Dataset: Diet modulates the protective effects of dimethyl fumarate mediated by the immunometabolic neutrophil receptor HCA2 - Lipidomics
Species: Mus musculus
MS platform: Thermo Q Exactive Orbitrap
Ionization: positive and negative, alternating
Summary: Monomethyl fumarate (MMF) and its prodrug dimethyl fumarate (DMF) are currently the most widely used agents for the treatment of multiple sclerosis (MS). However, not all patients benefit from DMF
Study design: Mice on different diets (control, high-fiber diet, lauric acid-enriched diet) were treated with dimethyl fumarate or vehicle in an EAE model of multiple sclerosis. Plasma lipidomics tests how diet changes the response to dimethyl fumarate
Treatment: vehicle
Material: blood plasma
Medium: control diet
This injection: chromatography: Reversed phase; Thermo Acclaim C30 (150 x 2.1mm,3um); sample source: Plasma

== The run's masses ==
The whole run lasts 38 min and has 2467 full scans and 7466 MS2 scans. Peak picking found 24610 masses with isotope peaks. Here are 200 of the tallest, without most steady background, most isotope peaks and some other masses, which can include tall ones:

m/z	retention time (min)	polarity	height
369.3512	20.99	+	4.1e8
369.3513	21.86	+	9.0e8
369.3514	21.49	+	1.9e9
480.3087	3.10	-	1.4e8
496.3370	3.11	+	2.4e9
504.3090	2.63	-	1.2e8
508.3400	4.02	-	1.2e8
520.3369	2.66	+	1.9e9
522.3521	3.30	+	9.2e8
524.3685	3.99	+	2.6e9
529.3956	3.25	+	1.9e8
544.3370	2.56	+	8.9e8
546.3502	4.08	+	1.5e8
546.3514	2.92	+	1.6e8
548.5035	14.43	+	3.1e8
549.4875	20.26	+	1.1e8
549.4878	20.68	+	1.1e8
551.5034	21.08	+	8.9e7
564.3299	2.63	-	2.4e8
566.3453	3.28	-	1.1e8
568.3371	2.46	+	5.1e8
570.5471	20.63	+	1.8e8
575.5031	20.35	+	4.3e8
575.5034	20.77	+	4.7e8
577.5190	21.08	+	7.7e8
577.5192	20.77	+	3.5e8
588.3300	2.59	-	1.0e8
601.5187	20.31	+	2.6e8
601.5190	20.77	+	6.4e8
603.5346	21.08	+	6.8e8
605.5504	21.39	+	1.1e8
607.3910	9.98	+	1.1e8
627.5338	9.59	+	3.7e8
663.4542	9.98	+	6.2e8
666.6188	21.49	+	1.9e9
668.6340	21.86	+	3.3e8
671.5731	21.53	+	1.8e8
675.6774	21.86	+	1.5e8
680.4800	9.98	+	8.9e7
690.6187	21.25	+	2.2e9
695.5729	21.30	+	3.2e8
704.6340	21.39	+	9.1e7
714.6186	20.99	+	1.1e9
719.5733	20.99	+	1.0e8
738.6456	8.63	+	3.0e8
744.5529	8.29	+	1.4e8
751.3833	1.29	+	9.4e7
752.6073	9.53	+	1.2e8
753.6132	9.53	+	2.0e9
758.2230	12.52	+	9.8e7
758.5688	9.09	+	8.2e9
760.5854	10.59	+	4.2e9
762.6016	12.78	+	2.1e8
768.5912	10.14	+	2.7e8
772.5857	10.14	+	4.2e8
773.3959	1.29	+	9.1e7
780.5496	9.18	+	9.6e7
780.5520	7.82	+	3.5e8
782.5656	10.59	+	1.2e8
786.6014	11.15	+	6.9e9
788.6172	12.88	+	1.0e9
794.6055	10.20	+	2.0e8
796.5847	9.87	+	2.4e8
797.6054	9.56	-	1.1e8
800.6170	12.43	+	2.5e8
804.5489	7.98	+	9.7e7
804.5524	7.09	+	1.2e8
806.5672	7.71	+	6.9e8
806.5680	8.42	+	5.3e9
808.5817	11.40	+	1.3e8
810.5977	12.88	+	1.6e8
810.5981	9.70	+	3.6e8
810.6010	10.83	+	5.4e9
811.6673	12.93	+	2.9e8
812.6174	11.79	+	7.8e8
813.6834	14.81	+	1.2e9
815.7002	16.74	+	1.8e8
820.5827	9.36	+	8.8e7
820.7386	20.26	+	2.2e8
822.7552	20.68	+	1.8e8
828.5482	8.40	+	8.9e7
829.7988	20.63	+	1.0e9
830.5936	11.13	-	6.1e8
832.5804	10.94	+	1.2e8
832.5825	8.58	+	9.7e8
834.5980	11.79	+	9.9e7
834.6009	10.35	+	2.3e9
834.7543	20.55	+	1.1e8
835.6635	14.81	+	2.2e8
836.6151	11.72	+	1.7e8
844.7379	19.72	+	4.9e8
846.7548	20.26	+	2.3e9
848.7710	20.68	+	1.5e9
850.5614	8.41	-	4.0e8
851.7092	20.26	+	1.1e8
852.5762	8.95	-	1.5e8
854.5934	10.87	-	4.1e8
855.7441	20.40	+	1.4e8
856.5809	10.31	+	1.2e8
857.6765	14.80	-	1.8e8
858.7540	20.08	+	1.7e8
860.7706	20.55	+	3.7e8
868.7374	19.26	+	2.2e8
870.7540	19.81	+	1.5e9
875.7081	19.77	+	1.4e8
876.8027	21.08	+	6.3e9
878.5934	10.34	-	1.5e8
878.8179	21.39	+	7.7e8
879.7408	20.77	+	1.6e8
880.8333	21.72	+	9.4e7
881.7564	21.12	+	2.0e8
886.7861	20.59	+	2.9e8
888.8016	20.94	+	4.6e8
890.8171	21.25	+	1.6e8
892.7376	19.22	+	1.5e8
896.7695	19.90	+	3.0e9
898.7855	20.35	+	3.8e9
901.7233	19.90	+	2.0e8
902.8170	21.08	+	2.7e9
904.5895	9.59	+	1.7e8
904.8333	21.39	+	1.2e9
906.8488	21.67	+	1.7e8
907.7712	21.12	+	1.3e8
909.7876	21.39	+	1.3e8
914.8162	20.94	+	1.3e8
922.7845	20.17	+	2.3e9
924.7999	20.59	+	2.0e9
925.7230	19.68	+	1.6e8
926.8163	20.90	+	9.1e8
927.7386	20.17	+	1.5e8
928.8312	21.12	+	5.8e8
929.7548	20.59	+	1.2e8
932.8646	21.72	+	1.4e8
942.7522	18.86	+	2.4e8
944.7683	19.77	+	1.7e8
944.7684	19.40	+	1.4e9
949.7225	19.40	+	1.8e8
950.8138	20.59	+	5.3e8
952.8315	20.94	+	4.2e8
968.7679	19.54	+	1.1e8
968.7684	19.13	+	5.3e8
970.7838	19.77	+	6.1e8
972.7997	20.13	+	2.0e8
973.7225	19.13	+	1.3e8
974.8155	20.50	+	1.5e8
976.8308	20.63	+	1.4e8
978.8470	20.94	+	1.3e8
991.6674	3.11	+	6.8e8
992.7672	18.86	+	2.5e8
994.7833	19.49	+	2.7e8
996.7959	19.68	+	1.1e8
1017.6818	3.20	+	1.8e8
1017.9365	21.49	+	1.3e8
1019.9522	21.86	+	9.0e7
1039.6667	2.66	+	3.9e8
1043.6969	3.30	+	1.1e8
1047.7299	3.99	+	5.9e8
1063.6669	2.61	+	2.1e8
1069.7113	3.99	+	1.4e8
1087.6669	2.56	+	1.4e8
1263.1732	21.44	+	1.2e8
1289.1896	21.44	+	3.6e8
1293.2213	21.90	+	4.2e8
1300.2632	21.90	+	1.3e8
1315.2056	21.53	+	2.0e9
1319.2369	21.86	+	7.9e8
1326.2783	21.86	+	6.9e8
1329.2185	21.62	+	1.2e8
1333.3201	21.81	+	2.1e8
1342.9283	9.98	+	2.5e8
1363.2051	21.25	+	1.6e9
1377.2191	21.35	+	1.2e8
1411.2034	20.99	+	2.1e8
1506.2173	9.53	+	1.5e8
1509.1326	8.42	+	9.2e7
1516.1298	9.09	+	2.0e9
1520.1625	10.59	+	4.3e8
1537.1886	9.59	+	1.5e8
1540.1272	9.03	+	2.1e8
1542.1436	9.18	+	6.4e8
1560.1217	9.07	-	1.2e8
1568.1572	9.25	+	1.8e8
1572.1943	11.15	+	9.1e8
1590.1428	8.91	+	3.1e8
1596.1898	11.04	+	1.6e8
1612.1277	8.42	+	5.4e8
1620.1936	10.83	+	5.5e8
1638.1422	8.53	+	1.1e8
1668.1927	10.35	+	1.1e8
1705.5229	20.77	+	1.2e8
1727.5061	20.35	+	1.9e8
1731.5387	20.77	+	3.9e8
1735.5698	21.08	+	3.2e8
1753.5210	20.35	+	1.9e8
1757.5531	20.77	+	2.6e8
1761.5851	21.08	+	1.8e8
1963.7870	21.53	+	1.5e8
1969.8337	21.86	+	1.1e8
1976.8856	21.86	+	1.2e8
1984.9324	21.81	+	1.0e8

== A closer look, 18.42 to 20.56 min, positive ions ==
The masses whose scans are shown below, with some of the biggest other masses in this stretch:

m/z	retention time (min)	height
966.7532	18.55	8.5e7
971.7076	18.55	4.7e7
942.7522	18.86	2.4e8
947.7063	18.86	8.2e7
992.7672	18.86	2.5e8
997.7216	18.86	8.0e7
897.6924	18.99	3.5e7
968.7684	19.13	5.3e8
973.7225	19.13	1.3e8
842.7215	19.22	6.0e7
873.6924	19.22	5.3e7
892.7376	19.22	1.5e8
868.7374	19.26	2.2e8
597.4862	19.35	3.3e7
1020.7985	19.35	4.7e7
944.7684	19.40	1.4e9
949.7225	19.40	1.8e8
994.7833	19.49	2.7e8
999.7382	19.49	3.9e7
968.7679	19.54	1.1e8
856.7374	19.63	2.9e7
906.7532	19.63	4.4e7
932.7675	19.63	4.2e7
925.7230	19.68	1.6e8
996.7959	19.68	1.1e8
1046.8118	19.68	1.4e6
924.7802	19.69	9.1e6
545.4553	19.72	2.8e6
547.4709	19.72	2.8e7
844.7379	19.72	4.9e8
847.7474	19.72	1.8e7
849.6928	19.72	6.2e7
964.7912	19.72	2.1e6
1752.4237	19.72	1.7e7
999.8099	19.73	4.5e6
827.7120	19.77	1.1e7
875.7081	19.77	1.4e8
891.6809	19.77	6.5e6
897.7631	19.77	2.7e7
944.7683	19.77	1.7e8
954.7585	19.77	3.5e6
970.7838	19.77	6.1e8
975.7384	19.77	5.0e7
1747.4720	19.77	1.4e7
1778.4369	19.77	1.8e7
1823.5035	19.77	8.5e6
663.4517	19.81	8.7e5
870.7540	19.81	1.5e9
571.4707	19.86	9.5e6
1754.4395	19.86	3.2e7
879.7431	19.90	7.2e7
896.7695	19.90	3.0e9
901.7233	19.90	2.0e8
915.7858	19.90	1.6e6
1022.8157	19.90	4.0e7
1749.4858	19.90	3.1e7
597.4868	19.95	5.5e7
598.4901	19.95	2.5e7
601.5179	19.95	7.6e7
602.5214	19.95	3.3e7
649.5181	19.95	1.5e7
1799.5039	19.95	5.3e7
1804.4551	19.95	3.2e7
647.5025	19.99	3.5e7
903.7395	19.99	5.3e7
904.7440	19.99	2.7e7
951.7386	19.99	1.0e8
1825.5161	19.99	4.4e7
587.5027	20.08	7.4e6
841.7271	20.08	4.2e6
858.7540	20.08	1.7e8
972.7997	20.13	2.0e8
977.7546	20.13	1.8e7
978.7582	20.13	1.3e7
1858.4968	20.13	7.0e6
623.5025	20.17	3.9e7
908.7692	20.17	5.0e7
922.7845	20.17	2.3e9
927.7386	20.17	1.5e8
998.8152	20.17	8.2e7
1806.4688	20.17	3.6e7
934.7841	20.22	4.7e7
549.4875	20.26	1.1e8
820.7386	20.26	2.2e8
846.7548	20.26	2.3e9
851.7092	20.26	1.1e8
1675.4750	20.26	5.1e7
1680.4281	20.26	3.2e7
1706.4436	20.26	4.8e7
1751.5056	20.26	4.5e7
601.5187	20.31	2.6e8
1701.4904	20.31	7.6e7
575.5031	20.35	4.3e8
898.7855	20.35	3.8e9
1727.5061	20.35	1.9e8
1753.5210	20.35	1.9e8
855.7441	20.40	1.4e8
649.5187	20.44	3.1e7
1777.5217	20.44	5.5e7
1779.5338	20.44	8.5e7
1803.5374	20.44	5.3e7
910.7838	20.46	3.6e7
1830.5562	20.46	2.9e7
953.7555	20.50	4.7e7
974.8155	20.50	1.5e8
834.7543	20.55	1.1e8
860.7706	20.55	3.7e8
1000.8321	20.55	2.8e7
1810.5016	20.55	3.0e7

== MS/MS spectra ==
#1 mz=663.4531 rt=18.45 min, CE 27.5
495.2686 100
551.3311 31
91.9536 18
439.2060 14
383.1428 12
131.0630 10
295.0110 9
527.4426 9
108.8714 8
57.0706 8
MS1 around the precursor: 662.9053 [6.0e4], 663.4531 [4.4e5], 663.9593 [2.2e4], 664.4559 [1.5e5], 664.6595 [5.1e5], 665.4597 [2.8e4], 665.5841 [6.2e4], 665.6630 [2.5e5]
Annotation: Likely Tris(2,4-di-tert-butylphenyl)phosphate, CC(C)(C)c1ccc(OP(=O)(Oc2ccc(C(C)(C)C)cc2C(C)(C)C)Oc2ccc(C(C)(C)C)cc2C(C)(C)C)c(C(C)(C)C)c1 or a close isomer (C42H63O4P, [M+H]+).
Ranked candidates for C42H63O4P [M+H]+: Tris(2,4-di-tert-butylphenyl)phosphate, CC(C)(C)c1ccc(OP(=O)(Oc2ccc(C(C)(C)C)cc2C(C)(C)C)Oc2ccc(C(C)(C)C)cc2C(C)(C)C)c(C(C)(C)C)c1 0.37; tris(3,5-ditert-butylphenyl) phosphate, CC(C)(C)c1cc(OP(=O)(Oc2cc(C(C)(C)C)cc(C(C)(C)C)c2)Oc2cc(C(C)(C)C)cc(C(C)(C)C)c2)cc(C(C)(C)C)c1 0.04; none of these 0.59
Peak assignments: 57.0706 C4H9+; 383.1428 C22H24O4P+; 439.2060 C26H32O4P+; 495.2686 C30H40O4P+; 551.3311 C34H48O4P+

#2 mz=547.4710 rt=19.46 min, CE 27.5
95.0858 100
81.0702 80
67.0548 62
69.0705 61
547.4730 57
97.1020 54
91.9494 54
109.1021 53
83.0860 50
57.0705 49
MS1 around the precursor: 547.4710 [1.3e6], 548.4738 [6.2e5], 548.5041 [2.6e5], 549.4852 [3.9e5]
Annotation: Likely formula C35H64O5 ([M+H-H2O]+, ion C35H63O4+). Class: Glycerolipids.
Peak assignments: 57.0705 C4H9+; 67.0548 C5H7+; 69.0705 C5H9+; 81.0702 C6H9+; 83.0860 C6H11+; 95.0858 C7H11+; 97.1020 C7H13+; 109.1021 C8H13+; 547.4730 C35H63O4+ (precursor)

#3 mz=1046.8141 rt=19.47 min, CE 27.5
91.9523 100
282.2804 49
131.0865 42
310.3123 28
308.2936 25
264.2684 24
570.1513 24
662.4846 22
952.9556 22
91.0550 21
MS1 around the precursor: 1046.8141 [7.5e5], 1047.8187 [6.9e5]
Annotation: Small ions: 131.0865 C10H11+, 91.0550 C7H7+. Often a marker: 91.0550 (benzyl or tropylium); isomers are possible.

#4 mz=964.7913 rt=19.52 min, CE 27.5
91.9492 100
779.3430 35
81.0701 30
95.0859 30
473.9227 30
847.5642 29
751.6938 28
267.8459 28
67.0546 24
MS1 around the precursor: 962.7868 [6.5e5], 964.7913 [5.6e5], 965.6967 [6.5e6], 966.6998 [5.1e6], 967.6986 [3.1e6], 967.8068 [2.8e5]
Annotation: Small ions: 95.0859 C7H11+, 81.0701 C6H9+, 67.0546 C5H7+.

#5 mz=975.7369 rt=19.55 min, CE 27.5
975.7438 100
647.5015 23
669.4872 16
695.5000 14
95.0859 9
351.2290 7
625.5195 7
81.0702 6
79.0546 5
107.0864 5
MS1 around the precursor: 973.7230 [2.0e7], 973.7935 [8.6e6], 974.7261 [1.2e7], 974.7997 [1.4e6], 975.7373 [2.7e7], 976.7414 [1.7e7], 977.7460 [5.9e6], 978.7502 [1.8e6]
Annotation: Best ion formula, uncertain: C63H100NaO6+.
Peak assignments: 79.0546 C6H7+; 81.0702 C6H9+; 95.0859 C7H11+; 107.0864 C8H11+; 351.2290 C22H32NaO2+; 695.5000 C45H68NaO4+; 975.7438 C63H100NaO6+ (precursor)

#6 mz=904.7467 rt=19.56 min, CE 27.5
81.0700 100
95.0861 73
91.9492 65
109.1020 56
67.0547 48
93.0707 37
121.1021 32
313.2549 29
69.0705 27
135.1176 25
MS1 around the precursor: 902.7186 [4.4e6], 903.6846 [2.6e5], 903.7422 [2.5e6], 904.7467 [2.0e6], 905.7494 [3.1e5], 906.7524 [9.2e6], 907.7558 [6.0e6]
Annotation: Best ion formula, uncertain: C59H99O6+.

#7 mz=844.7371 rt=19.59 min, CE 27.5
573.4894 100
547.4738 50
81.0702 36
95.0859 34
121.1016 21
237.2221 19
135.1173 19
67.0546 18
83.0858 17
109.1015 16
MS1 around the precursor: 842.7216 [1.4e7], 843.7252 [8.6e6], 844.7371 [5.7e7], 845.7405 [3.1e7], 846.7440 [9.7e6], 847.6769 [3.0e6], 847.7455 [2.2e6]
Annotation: [M+NH4]+ of TG 50:4, C53H94O6 (rule-based lipid annotation).
Peak assignments: 67.0546 C5H7+; 81.0702 C6H9+; 83.0858 C6H11+; 95.0859 C7H11+; 109.1015 C8H13+; 121.1016 C9H13+; 135.1173 C10H15+; 237.2221 C16H29O+; 547.4738 C35H63O4+; 573.4894 C37H65O4+

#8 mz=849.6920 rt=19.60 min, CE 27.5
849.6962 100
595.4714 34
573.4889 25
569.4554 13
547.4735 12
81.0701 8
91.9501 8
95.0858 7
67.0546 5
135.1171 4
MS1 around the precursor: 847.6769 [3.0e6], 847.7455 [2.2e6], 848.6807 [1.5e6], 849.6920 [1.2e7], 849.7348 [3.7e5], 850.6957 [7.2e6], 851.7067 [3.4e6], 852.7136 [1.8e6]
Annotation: Elutes with scan 7, and the two masses fit one molecule, C53H94O6, as [M+NH4]+ there and [M+Na]+ here. So this ion is probably C53H94NaO6+.
Peak assignments: 67.0546 C5H7+; 81.0701 C6H9+; 95.0858 C7H11+; 135.1171 C10H15+; 849.6962 C53H94NaO6+ (precursor)

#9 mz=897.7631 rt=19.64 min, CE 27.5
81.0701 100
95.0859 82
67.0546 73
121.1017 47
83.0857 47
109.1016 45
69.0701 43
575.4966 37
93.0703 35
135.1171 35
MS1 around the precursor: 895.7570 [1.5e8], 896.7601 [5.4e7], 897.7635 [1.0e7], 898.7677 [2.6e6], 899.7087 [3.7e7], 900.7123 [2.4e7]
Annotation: Small ions: 135.1171 C10H15+, 121.1017 C9H13+, 109.1016 C8H13+, 95.0859 C7H11+, 93.0703 C7H9+, 83.0857 C6H11+, 81.0701 C6H9+, 69.0701 C5H9+, 67.0546 C5H7+.

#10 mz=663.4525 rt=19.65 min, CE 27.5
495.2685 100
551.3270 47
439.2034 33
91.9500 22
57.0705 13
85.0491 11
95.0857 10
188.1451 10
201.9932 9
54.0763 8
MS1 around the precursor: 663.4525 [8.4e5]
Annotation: Likely Tris(2,4-di-tert-butylphenyl)phosphate, CC(C)(C)c1ccc(OP(=O)(Oc2ccc(C(C)(C)C)cc2C(C)(C)C)Oc2ccc(C(C)(C)C)cc2C(C)(C)C)c(C(C)(C)C)c1 or a close isomer (C42H63O4P, [M+H]+).
Ranked candidates for C42H63O4P [M+H]+: Tris(2,4-di-tert-butylphenyl)phosphate, CC(C)(C)c1ccc(OP(=O)(Oc2ccc(C(C)(C)C)cc2C(C)(C)C)Oc2ccc(C(C)(C)C)cc2C(C)(C)C)c(C(C)(C)C)c1 0.37; tris(3,5-ditert-butylphenyl) phosphate, CC(C)(C)c1cc(OP(=O)(Oc2cc(C(C)(C)C)cc(C(C)(C)C)c2)Oc2cc(C(C)(C)C)cc(C(C)(C)C)c2)cc(C(C)(C)C)c1 0.04; none of these 0.59
Peak assignments: 57.0705 C4H9+; 95.0857 C7H11+; 439.2034 C26H32O4P+; 495.2685 C30H40O4P+; 551.3270 C34H48O4P+

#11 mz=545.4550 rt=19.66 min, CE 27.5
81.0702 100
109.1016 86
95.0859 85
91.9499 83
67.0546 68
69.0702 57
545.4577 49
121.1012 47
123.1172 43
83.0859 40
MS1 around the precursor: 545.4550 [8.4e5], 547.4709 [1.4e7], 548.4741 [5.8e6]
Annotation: Best ion formula, uncertain: C33H62NaO4+. This ion alone may not settle the call.
Peak assignments: 67.0546 C5H7+; 69.0702 C5H9+; 81.0702 C6H9+; 83.0859 C6H11+; 95.0859 C7H11+; 109.1016 C8H13+; 121.1012 C9H13+; 123.1172 C9H15+; 545.4577 C33H62NaO4+ (precursor)

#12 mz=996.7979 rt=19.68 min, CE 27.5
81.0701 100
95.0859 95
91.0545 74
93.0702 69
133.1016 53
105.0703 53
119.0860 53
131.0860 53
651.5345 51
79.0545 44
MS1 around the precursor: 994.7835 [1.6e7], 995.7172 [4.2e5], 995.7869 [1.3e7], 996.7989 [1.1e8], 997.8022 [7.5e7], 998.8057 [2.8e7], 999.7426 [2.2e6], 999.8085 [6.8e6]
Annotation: Best ion formula, uncertain: C65H104NO6+.

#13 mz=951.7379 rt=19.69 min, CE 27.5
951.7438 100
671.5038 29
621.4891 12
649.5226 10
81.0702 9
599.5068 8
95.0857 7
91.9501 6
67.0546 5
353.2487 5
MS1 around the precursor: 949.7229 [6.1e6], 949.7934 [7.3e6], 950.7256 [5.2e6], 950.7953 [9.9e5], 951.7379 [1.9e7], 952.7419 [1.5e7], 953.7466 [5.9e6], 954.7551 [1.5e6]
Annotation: Best ion formula, uncertain: C61H100NaO6+.
Peak assignments: 67.0546 C5H7+; 81.0702 C6H9+; 95.0857 C7H11+; 951.7438 C61H100NaO6+ (precursor)

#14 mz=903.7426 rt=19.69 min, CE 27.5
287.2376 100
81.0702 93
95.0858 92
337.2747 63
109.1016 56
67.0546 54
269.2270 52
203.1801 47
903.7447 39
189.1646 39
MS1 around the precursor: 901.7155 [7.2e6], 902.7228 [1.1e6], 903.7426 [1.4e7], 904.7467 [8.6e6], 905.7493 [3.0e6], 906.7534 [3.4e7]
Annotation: Best ion formula, uncertain: C59H99O6+.
Peak assignments: 67.0546 C5H7+; 81.0702 C6H9+; 95.0858 C7H11+; 109.1016 C8H13+; 189.1646 C14H21+; 203.1801 C15H23+; 269.2270 C20H29+; 287.2376 C20H31O+; 337.2747 C21H37O3+; 903.7447 C59H99O6+ (precursor)

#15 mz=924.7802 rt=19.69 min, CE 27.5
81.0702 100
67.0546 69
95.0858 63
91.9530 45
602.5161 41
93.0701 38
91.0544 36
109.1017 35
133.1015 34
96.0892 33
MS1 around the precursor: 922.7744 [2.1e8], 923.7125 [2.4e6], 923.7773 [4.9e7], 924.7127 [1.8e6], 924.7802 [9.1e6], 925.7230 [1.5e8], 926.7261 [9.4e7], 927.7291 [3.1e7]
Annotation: Small ions: 133.1015 C10H13+, 109.1017 C8H13+, 95.0858 C7H11+, 93.0701 C7H9+, 91.0544 C7H7+, 81.0702 C6H9+, 67.0546 C5H7+. Often a marker: 91.0544 (benzyl or tropylium); isomers are possible.

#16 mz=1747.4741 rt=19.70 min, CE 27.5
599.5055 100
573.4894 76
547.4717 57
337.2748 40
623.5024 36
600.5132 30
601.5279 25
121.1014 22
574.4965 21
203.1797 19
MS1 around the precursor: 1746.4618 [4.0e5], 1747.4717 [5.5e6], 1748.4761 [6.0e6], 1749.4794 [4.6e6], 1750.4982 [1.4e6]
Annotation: Ion formula C112H196NO12+; adduct and structure open. This ion alone may not settle the call. Much of the strong signal is not assigned to this ion.

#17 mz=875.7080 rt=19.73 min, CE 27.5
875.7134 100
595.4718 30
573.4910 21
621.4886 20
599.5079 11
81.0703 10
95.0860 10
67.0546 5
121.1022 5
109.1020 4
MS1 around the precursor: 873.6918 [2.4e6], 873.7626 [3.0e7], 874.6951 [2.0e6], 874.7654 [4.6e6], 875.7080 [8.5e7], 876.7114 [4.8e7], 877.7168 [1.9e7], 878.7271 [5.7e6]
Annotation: Best ion formula, uncertain: C55H96NaO6+.
Peak assignments: 67.0546 C5H7+; 81.0703 C6H9+; 95.0860 C7H11+; 109.1020 C8H13+; 121.1022 C9H13+; 599.5079 C39H67O4+; 875.7134 C55H96NaO6+ (precursor)

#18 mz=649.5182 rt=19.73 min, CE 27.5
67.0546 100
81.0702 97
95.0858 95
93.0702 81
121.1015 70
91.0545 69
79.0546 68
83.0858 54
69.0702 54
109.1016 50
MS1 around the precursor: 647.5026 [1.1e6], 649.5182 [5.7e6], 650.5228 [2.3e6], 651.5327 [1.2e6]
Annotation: Likely formula C43H70O5 ([M+H-H2O]+, ion C43H69O4+). Class: Glycerolipids.
Peak assignments: 67.0546 C5H7+; 69.0702 C5H9+; 79.0546 C6H7+; 81.0702 C6H9+; 83.0858 C6H11+; 91.0545 C7H7+; 93.0702 C7H9+; 95.0858 C7H11+; 109.1016 C8H13+; 121.1015 C9H13+

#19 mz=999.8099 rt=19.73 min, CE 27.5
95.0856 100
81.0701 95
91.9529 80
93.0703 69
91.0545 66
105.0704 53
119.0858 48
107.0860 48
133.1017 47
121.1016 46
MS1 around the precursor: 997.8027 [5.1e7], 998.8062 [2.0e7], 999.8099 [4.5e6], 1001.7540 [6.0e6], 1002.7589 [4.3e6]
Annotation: Best ion formula, uncertain: C64H107N2O6+. This ion alone may not settle the call.
Peak assignments: 81.0701 C6H9+; 91.0545 C7H7+; 93.0703 C7H9+; 95.0856 C7H11+; 105.0704 C8H9+; 107.0860 C8H11+; 119.0858 C9H11+; 121.1016 C9H13+; 133.1017 C10H13+

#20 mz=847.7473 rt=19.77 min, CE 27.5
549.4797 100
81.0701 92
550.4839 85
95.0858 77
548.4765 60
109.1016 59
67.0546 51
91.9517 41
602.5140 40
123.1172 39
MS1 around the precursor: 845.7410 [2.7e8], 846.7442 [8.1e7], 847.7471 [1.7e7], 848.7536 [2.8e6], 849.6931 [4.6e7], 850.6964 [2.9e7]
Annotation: Best ion formula, uncertain: C52H99N2O6+. This ion alone may not settle the call.
Peak assignments: 67.0546 C5H7+; 81.0701 C6H9+; 95.0858 C7H11+; 109.1016 C8H13+; 123.1172 C9H15+; 549.4797 C34H63NO4+•; 550.4839 C34H64NO4+; 602.5140 C38H68NO4+

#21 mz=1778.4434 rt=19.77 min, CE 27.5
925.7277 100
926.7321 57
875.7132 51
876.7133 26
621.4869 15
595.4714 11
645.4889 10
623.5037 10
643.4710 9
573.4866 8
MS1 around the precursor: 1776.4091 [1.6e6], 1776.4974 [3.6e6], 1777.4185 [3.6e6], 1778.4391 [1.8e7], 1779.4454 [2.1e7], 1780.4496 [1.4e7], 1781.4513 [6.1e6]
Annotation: Best ion formula, uncertain: C116H193O12+. This ion alone may not settle the call. Much of the strong signal is not assigned to this ion.

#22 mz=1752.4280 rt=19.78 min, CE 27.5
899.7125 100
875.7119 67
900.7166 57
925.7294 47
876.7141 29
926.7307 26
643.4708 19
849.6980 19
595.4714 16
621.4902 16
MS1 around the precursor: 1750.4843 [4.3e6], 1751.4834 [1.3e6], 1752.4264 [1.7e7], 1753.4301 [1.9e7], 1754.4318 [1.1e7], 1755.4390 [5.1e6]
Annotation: Best ion formula, uncertain: C112H192NaO12+. This ion alone may not settle the call. Much of the strong signal is not assigned to this ion.

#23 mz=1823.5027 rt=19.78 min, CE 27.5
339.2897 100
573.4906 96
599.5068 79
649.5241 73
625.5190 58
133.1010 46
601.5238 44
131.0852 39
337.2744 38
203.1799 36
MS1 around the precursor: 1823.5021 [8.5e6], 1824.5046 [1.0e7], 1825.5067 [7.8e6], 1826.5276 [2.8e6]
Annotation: Best ion formula, uncertain: C118H200NO12+.
Peak assignments: 131.0852 C10H11+; 133.1010 C10H13+; 203.1799 C15H23+; 337.2744 C21H37O3+; 339.2897 C21H39O3+

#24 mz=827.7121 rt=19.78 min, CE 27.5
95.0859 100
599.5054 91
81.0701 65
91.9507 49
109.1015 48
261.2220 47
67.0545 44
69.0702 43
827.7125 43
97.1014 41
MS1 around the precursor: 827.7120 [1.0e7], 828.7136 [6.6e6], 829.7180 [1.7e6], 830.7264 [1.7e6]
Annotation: Comes out with scan 7, and together they fit one molecule, C53H94O6, as [M+NH4]+ there and [M+H]+ here. The ion is then C53H95O6+.
Peak assignments: 67.0545 C5H7+; 69.0702 C5H9+; 81.0701 C6H9+; 95.0859 C7H11+; 97.1014 C7H13+; 109.1015 C8H13+; 261.2220 C18H29O+; 599.5054 C39H67O4+; 827.7125 C53H95O6+ (precursor)

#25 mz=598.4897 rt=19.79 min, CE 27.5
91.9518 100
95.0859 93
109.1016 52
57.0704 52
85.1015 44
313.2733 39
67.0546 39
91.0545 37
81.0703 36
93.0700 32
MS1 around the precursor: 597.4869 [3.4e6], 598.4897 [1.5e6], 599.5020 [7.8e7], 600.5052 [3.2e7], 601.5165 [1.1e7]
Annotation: Best ion formula, uncertain: C39H65O4+. The selected precursor is its M+1 isotope peak.

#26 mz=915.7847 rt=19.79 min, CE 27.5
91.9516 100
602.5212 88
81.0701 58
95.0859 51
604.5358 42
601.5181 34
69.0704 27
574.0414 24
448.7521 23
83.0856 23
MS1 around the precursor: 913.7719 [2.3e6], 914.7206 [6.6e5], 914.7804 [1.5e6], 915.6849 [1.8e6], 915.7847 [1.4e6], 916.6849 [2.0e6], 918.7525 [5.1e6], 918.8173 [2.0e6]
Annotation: Best ion formula, uncertain: C57H104NO7+. The selected precursor is its M+1 isotope peak. The spectrum may be mixed.

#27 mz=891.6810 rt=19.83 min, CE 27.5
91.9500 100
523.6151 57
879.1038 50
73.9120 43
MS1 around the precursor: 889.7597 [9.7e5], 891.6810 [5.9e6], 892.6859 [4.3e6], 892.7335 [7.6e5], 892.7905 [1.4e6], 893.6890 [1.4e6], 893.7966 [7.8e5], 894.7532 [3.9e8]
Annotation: Appears at about the same time as scan 17, and the two masses fit one molecule, C55H96O6, as [M+Na]+ there and [M+K]+ here. So this ion is probably C55H96KO6+.

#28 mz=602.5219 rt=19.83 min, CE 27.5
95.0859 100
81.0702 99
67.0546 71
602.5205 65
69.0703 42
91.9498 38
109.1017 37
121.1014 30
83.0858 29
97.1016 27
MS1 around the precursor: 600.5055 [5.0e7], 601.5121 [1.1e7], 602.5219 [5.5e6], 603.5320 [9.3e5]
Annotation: Best ion formula, uncertain: C39H69O4+.

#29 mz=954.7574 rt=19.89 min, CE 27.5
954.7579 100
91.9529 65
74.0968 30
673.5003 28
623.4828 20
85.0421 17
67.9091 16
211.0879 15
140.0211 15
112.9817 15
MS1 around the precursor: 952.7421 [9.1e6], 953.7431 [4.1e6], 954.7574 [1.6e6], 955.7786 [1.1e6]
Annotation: Best ion formula, uncertain: C60H101NNaO6+. This ion alone may not settle the call.

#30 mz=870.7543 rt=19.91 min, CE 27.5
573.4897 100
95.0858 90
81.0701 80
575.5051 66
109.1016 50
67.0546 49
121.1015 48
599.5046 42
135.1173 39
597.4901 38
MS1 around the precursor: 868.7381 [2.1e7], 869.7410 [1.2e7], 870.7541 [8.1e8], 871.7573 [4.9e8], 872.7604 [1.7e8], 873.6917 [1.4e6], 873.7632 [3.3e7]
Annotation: Comes out with scan 17, and together they fit one molecule, C55H96O6, as [M+Na]+ there and [M+NH4]+ here. Level 3: TG 52:5 | C55H96O6 | [M+NH4]+.
Peak assignments: 67.0546 C5H7+; 81.0701 C6H9+; 95.0858 C7H11+; 109.1016 C8H13+; 121.1015 C9H13+; 135.1173 C10H15+; 573.4897 C37H65O4+; 575.5051 C37H67O4+; 597.4901 C39H65O4+; 599.5046 C39H67O4+

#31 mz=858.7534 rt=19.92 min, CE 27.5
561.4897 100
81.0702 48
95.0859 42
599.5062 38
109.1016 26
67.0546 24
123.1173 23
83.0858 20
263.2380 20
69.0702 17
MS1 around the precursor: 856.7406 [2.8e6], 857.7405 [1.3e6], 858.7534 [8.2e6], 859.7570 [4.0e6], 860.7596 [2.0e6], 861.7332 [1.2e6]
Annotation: Lipid: TG 51:4 (C54H96O6, [M+NH4]+). Only the total of carbons and double bonds is known.
Peak assignments: 67.0546 C5H7+; 69.0702 C5H9+; 81.0702 C6H9+; 83.0858 C6H11+; 95.0859 C7H11+; 109.1016 C8H13+; 123.1173 C9H15+; 263.2380 C18H31O+; 561.4897 C36H65O4+; 599.5062 C39H67O4+

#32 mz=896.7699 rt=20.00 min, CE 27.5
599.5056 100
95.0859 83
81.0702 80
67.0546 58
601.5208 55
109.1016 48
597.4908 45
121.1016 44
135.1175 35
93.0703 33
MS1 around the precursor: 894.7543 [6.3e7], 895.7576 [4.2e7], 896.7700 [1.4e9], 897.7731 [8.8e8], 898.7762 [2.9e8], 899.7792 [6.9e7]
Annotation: Lipid: TG 54:6 (C57H98O6, [M+NH4]+). Only the total of carbons and double bonds is known.
Peak assignments: 67.0546 C5H7+; 81.0702 C6H9+; 93.0703 C7H9+; 95.0859 C7H11+; 109.1016 C8H13+; 121.1016 C9H13+; 135.1175 C10H15+; 597.4908 C39H65O4+; 599.5056 C39H67O4+; 601.5208 C39H69O4+

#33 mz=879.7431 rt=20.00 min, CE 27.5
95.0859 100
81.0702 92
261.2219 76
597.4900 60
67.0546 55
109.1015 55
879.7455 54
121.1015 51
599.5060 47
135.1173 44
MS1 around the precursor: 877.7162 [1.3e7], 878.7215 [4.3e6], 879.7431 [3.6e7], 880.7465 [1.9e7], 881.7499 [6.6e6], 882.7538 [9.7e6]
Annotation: Comes out with scan 32, and together they fit one molecule, C57H98O6, as [M+NH4]+ there and [M+H]+ here. So this ion is probably C57H99O6+.
Peak assignments: 67.0546 C5H7+; 81.0702 C6H9+; 95.0859 C7H11+; 109.1015 C8H13+; 121.1015 C9H13+; 135.1173 C10H15+; 261.2219 C18H29O+; 597.4900 C39H65O4+; 599.5060 C39H67O4+; 879.7455 C57H99O6+ (precursor)

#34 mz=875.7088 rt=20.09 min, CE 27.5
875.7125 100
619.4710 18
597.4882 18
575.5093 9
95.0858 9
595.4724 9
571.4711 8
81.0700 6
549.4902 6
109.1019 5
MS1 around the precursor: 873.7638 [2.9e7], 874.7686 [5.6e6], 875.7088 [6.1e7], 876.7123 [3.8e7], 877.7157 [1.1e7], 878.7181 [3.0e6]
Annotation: Comes out with scan 30, and the two masses fit one molecule, C55H96O6, as [M+NH4]+ there and [M+Na]+ here. The ion is then C55H96NaO6+.
Peak assignments: 81.0700 C6H9+; 95.0858 C7H11+; 109.1019 C8H13+; 575.5093 C37H67O4+; 619.4710 C39H64NaO4+; 875.7125 C55H96NaO6+ (precursor)

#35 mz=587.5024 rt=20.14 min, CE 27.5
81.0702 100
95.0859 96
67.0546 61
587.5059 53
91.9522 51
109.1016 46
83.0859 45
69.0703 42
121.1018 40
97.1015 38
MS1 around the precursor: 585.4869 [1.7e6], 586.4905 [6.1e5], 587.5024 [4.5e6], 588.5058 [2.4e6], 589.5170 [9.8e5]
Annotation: Best ion formula, uncertain: C38H67O4+.
Peak assignments: 67.0546 C5H7+; 69.0703 C5H9+; 81.0702 C6H9+; 83.0859 C6H11+; 95.0859 C7H11+; 97.1015 C7H13+; 109.1016 C8H13+; 121.1018 C9H13+; 587.5059 C38H67O4+ (precursor)

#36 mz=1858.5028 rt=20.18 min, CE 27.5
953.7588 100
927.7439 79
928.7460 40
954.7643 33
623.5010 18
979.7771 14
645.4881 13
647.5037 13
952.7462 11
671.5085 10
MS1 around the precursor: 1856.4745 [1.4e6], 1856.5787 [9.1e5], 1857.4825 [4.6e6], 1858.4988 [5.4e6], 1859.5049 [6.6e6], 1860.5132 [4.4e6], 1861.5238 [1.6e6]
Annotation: Best ion formula, uncertain: C122H201O12+. This ion alone may not settle the call. Much of the strong signal is not assigned to this ion.

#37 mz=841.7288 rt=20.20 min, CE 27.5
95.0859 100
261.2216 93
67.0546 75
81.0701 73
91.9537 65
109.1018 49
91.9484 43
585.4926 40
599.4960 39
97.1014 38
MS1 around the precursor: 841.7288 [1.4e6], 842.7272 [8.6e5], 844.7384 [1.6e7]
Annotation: This mass peaks at the same time as that of scan 31, and the two masses fit one molecule, C54H96O6, as [M+NH4]+ there and [M+H]+ here. So this ion is probably C54H97O6+.
Peak assignments: 67.0546 C5H7+; 81.0701 C6H9+; 95.0859 C7H11+; 97.1014 C7H13+; 109.1018 C8H13+; 261.2216 C18H29O+; 585.4926 C38H65O4+

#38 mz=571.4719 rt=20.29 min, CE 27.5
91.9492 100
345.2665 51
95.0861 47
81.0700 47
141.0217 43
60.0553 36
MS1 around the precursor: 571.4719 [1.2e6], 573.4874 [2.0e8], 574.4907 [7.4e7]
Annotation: Ion formula C35H64NaO4+; adduct and structure open. This ion alone may not settle the call. Much of the strong signal is not assigned to this ion.

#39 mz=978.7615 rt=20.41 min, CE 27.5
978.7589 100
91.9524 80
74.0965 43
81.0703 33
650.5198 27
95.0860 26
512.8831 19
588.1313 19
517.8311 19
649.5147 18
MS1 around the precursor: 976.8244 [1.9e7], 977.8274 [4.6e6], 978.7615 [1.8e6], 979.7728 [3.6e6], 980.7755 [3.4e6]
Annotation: Best ion formula, uncertain: C63H102NaO6+. The selected precursor is its M+1 isotope peak.

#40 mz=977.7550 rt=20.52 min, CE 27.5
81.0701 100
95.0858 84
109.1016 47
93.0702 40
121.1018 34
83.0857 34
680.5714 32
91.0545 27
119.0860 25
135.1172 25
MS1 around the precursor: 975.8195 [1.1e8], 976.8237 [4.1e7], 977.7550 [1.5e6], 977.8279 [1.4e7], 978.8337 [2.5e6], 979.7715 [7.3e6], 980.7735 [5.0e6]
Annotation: Best ion formula, uncertain: C63H102NaO6+. The spectrum may be mixed.
Peak assignments: 81.0701 C6H9+; 83.0857 C6H11+; 91.0545 C7H7+; 93.0702 C7H9+; 95.0858 C7H11+; 109.1016 C8H13+; 119.0860 C9H11+; 121.1018 C9H13+; 135.1172 C10H15+

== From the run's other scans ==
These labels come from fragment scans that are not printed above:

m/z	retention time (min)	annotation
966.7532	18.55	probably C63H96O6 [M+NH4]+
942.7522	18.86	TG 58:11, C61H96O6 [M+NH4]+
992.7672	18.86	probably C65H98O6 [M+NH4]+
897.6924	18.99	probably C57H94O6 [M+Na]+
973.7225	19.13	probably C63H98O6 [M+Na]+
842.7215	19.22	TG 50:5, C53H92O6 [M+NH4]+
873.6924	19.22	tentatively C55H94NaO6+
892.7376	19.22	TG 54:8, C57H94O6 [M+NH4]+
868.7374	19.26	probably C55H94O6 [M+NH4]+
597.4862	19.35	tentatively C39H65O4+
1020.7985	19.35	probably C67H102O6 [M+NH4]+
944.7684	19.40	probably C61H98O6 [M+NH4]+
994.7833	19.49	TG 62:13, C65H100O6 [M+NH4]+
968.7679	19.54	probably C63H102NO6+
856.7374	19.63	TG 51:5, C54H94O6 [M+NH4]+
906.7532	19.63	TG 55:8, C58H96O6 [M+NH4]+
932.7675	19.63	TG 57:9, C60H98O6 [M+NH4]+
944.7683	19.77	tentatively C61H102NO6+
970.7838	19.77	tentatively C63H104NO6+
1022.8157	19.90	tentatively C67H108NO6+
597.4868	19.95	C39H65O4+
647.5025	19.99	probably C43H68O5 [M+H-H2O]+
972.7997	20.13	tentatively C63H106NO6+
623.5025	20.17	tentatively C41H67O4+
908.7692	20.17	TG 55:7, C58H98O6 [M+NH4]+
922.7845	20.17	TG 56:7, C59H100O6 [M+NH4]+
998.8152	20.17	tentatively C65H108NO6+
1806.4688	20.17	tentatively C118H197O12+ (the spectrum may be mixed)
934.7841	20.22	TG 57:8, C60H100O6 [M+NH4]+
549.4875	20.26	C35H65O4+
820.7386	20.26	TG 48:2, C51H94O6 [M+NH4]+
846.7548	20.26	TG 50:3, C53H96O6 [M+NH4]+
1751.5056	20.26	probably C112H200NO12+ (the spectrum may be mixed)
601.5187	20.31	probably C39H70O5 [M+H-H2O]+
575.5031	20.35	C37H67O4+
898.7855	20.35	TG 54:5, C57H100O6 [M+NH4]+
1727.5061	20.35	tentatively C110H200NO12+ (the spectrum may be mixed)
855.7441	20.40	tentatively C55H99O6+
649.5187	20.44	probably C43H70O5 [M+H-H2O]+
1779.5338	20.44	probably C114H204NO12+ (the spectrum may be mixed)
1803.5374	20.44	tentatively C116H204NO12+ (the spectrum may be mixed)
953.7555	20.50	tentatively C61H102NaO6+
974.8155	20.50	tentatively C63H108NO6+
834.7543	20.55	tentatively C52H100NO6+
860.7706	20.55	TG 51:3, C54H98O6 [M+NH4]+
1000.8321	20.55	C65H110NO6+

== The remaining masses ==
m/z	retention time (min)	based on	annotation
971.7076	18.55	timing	probably [M+Na]+ of the molecule that gives 966.7532 (C63H96O6)
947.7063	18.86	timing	probably [M+Na]+ of the molecule that gives 942.7522 (TG 58:11)
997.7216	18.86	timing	probably [M+Na]+ of the molecule that gives 992.7672 (C65H98O6)
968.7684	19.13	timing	probably [M+NH4]+ of the molecule that gives 973.7225 (C63H98O6)
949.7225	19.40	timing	probably [M+Na]+ of the molecule that gives 944.7684 (C61H98O6)
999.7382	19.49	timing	probably [M+Na]+ of the molecule that gives 994.7833 (TG 62:13)
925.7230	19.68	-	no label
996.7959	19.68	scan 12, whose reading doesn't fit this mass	no label
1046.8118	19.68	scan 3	no label
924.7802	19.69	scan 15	no label
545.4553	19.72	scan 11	tentatively C33H62NaO4+
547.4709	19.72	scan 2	probably C35H64O5 [M+H-H2O]+
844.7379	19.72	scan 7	TG 50:4, C53H94O6 [M+NH4]+
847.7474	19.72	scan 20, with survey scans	probably an isotope peak of 844.7379, and not the ion that its scan alone suggests
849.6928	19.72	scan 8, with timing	probably [M+Na]+ of the molecule that gives 844.7379 (TG 50:4)
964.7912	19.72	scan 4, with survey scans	probably an isotope peak of 962.7904
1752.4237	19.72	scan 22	tentatively C112H192NaO12+ (the spectrum may be mixed)
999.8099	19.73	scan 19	tentatively C64H107N2O6+
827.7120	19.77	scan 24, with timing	probably [M+H]+ of the molecule that gives 844.7379 (TG 50:4)
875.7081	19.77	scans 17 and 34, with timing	probably [M+Na]+ of the molecule that gives 870.7540 (TG 52:5)
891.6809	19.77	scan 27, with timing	probably [M+K]+ of the molecule that gives 870.7540 (TG 52:5)
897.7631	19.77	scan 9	no label
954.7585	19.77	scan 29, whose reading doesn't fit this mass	no label
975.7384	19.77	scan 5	tentatively C63H100NaO6+
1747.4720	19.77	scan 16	probably C112H196NO12+ (the spectrum may be mixed)
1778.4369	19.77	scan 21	tentatively C116H193O12+ (the spectrum may be mixed)
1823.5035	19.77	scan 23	tentatively C118H200NO12+
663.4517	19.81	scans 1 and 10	likely Tris(2,4-di-tert-butylphenyl)phosphate or an isomer, C42H63O4P [M+H]+, usually a lab contaminant
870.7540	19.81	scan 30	TG 52:5, C55H96O6 [M+NH4]+
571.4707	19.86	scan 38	probably C35H64NaO4+ (the spectrum may be mixed)
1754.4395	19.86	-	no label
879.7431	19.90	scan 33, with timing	probably [M+H]+ of the molecule that gives 896.7695 (TG 54:6)
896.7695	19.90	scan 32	TG 54:6, C57H98O6 [M+NH4]+
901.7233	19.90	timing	probably [M+Na]+ of the molecule that gives 896.7695 (TG 54:6)
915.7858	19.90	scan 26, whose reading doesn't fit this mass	no label
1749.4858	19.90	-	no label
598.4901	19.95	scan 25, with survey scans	probably an isotope peak of 597.4868
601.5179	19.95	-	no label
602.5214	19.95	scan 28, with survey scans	probably an isotope peak of 601.5179
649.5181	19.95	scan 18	probably C43H70O5 [M+H-H2O]+
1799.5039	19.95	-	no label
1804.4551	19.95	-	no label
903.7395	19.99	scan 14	tentatively C59H99O6+
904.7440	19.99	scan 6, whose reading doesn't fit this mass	no label
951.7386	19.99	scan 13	tentatively C61H100NaO6+
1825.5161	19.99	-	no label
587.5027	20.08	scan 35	tentatively C38H67O4+
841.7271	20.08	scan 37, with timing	probably [M+H]+ of the molecule that gives 858.7540 (TG 51:4)
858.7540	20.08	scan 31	TG 51:4, C54H96O6 [M+NH4]+
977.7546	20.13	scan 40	tentatively C63H102NaO6+ (the spectrum may be mixed)
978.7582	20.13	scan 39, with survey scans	probably an isotope peak of 977.7546
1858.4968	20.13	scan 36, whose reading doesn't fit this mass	no label
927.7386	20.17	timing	probably [M+Na]+ of the molecule that gives 922.7845 (TG 56:7)
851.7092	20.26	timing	probably [M+Na]+ of the molecule that gives 846.7548 (TG 50:3)
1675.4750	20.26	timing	probably [2M+NH4]+ of the molecule that gives 846.7548 (TG 50:3)
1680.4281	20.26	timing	probably [2M+Na]+ of the molecule that gives 846.7548 (TG 50:3)
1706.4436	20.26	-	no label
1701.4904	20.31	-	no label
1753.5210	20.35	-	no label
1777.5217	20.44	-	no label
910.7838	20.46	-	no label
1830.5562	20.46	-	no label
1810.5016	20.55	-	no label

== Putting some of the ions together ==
- At 18.55 min, 2 masses probably come from one molecule, C63H96O6: 966.7532 [M+NH4]+ and 971.7076 [M+Na]+.
- At 18.86 min, 2 masses probably come from one molecule, TG 58:11 (C61H96O6): 942.7522 [M+NH4]+ and 947.7063 [M+Na]+.
- At 18.86 min, 2 masses probably come from one molecule, C65H98O6: 992.7672 [M+NH4]+ and 997.7216 [M+Na]+.
- At 19.13 min, 2 masses probably come from one molecule, C63H98O6: 973.7225 [M+Na]+ and 968.7684 [M+NH4]+.
- At 19.40 min, 2 masses probably come from one molecule, C61H98O6: 944.7684 [M+NH4]+ and 949.7225 [M+Na]+.
- At 19.49 min, 2 masses probably come from one molecule, TG 62:13 (C65H100O6): 994.7833 [M+NH4]+ and 999.7382 [M+Na]+.
- At 19.72 min, 3 masses probably come from one molecule, TG 50:4 (C53H94O6): 844.7379 [M+NH4]+, 827.7120 [M+H]+ and 849.6928 [M+Na]+.
- At 19.81 min, 3 masses probably come from one molecule, TG 52:5 (C55H96O6): 870.7540 [M+NH4]+, 875.7081 [M+Na]+ and 891.6809 [M+K]+.
- At 19.90 min, 3 masses probably come from one molecule, TG 54:6 (C57H98O6): 896.7695 [M+NH4]+, 879.7431 [M+H]+ and 901.7233 [M+Na]+.
- At 20.08 min, 2 masses probably come from one molecule, TG 51:4 (C54H96O6): 858.7540 [M+NH4]+ and 841.7271 [M+H]+.
- At 20.17 min, 2 masses probably come from one molecule, TG 56:7 (C59H100O6): 922.7845 [M+NH4]+ and 927.7386 [M+Na]+.
- At 20.26 min, 4 masses probably come from one molecule, TG 50:3 (C53H96O6): 846.7548 [M+NH4]+, 851.7092 [M+Na]+, 1680.4281 [2M+Na]+ and 1675.4750 [2M+NH4]+.